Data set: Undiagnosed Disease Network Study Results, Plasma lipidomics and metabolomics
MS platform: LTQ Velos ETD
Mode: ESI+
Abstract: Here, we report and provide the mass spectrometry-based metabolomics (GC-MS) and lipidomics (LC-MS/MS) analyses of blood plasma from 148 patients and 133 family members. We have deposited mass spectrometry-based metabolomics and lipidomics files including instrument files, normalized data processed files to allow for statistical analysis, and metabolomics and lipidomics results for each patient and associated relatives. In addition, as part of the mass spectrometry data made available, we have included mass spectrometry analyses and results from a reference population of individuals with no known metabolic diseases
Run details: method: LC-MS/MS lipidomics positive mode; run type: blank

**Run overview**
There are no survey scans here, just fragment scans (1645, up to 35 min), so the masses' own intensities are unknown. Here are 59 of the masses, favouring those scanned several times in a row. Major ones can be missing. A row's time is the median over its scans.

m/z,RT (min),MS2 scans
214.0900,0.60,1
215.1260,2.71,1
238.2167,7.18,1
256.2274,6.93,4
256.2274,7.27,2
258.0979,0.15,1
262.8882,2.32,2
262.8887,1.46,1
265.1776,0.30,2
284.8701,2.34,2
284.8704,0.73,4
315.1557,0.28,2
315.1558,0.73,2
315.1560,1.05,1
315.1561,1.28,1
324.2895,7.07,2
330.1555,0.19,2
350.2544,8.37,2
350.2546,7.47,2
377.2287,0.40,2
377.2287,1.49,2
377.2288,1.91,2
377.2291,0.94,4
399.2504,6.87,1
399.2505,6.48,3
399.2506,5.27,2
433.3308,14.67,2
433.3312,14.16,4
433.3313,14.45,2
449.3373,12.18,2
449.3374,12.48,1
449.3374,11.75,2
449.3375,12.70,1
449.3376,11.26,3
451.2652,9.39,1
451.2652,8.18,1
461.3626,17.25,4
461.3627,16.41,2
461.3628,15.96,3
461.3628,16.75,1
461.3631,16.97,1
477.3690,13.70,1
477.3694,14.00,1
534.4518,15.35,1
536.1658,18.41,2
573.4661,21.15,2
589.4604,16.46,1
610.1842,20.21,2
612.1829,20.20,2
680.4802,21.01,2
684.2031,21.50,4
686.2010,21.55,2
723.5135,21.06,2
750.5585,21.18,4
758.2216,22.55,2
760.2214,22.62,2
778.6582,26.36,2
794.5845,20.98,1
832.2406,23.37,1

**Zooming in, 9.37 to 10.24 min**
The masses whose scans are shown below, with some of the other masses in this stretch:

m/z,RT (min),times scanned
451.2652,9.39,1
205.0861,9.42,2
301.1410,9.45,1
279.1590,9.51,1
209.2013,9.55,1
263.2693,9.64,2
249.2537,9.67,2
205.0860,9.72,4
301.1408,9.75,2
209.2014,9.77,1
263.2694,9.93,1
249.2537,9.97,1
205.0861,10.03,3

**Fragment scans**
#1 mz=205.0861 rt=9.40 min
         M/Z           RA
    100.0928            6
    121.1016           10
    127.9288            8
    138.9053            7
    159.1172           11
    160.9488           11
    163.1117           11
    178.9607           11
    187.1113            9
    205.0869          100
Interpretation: Ion formula probably C12H13O3+. This scan alone may not settle the call.

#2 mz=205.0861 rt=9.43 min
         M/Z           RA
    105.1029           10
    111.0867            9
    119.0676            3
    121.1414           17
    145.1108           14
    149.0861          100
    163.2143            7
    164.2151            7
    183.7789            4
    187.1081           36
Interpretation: Ion formula probably C12H13O3+. This scan alone may not settle the call. Some main peaks are unassigned, so the spectrum may be mixed.

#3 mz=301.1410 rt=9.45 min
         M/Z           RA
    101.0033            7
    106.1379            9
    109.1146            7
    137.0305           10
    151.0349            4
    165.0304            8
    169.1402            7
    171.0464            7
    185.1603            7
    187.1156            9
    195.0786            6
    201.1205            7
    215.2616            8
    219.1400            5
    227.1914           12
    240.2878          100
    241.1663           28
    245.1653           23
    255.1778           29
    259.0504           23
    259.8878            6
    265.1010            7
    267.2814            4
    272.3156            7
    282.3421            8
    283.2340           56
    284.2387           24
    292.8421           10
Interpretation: The ion is C16H22NaO4+. This ion alone may not settle the call. Some main peaks are unassigned, so the spectrum may be mixed.

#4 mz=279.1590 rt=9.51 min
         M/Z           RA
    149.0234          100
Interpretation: Ion C16H23O4+, likely [M+H]+ of C16H22O4; structure open. Class: Benzene and substituted derivatives. This scan alone may not settle the call.
Ranked candidates for C16H22O4 [M+H]+: Dibutyl phthalate, CCCCOC(=O)c1ccccc1C(=O)OCCCC, p=0.29; Octyl hydrogen phthalate, CCCCCCCCOC(=O)c1ccccc1C(=O)O, p=0.06; Diisobutyl phthalate, CC(C)COC(=O)c1ccccc1C(=O)OCC(C)C, p=0.04; not listed, p=0.61
Peak assignments: 149.0234 = C8H5O3+

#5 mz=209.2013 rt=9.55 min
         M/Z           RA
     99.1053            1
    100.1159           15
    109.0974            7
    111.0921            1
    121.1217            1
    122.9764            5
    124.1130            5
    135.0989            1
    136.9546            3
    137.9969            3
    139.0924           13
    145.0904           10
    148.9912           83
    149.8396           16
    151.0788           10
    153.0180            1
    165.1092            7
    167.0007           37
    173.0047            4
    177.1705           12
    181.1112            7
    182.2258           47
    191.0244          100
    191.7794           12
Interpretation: Ion formula probably C13H25N2+. This scan alone may not settle the call. Some main peaks are unassigned, so the spectrum may be mixed.

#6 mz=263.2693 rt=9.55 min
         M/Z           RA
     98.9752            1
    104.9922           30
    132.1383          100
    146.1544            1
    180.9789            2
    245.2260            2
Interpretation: Ion formula probably C14H35N2O2+. This scan alone may not settle the call.
Peak assignments: 132.1383 = C7H18NO+

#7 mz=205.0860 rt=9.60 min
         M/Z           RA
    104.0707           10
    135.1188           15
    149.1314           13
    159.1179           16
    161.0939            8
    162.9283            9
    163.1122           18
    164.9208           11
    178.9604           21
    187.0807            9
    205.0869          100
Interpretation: Ion formula probably C12H13O3+. This scan alone may not settle the call.

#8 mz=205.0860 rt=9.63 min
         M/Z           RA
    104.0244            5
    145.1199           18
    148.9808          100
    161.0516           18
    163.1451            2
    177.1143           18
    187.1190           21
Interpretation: Ion formula probably C12H13O3+. This scan alone may not settle the call. Some main peaks are unassigned, so the spectrum may be mixed.

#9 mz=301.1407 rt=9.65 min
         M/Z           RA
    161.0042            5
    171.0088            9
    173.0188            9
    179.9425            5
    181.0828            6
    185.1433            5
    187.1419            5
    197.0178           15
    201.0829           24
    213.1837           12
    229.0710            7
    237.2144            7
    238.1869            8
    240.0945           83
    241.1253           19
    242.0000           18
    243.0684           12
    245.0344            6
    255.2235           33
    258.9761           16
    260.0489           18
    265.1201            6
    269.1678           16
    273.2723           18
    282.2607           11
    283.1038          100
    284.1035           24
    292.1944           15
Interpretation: The ion is C16H22NaO4+. This ion alone may not settle the call. Some main peaks are unassigned, so the spectrum may be mixed.

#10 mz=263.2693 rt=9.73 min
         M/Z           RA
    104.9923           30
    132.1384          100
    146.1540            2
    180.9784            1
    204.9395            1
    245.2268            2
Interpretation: Ion formula probably C14H35N2O2+. This scan alone may not settle the call.
Peak assignments: 132.1384 = C7H18NO+

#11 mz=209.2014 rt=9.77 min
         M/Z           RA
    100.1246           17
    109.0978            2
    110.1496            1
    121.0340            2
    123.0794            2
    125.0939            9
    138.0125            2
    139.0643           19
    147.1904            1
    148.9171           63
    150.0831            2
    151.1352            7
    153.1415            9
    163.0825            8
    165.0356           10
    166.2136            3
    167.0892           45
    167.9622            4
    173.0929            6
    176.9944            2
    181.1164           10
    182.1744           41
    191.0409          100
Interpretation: Ion formula probably C13H25N2+. This scan alone may not settle the call. Some main peaks are unassigned, so the spectrum may be mixed.

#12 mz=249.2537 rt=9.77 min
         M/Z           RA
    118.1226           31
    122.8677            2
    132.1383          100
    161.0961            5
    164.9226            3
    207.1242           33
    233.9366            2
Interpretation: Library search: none. No formula scored well. Small ions: 132.1383 C7H18NO+, 118.1226 C6H16NO+.

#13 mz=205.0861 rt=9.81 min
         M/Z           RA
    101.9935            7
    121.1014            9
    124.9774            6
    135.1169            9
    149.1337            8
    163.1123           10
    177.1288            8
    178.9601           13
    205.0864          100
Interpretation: Ion formula probably C12H13O3+. This scan alone may not settle the call.

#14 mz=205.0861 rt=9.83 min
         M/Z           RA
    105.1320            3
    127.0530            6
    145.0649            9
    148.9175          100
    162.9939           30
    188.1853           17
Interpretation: Ion formula probably C12H13O3+. This scan alone may not settle the call. Some main peaks are unassigned, so the spectrum may be mixed.

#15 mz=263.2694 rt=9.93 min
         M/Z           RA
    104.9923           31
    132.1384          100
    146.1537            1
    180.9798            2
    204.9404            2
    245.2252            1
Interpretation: Ion formula probably C14H35N2O2+. This scan alone may not settle the call.
Peak assignments: 132.1384 = C7H18NO+

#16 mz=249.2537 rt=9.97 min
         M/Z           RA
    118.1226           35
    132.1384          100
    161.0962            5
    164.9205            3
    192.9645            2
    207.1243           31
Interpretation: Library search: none. No formula scored well. Small ions: 132.1384 C7H18NO+, 118.1226 C6H16NO+.

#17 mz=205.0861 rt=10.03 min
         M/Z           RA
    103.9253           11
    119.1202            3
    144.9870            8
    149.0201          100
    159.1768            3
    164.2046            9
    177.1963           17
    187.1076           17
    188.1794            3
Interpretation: Ion formula probably C12H13O3+. This scan alone may not settle the call. Some main peaks are unassigned, so the spectrum may be mixed.

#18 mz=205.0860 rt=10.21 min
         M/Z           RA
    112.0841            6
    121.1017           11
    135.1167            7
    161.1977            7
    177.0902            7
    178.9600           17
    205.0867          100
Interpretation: Ion formula probably C12H13O3+. This scan alone may not settle the call.

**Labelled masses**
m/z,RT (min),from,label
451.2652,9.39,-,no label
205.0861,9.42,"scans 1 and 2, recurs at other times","tentatively C12H13O3+ (perhaps background, or a peak's tail)"
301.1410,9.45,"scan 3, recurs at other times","probably C16H22NaO4+ (the spectrum may be mixed) (perhaps background, or a peak's tail)"
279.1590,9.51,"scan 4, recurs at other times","probably C16H22O4 [M+H]+ (perhaps background, or a peak's tail)"
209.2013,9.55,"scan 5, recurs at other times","tentatively C13H25N2+ (the spectrum may be mixed) (perhaps background, or a peak's tail)"
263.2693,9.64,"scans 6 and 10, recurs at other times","tentatively C14H35N2O2+ (perhaps background, or a peak's tail)"
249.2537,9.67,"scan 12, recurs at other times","no label (perhaps background, or a peak's tail)"
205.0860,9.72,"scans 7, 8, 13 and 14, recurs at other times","tentatively C12H13O3+ (perhaps background, or a peak's tail)"
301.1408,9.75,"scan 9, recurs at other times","probably C16H22NaO4+ (the spectrum may be mixed) (perhaps background, or a peak's tail)"
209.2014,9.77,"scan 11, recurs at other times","tentatively C13H25N2+ (the spectrum may be mixed) (perhaps background, or a peak's tail)"
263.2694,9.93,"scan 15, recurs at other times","tentatively C14H35N2O2+ (perhaps background, or a peak's tail)"
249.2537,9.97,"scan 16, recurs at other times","no label (perhaps background, or a peak's tail)"
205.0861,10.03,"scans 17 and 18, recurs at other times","tentatively C12H13O3+ (the spectrum may be mixed) (perhaps background, or a peak's tail)"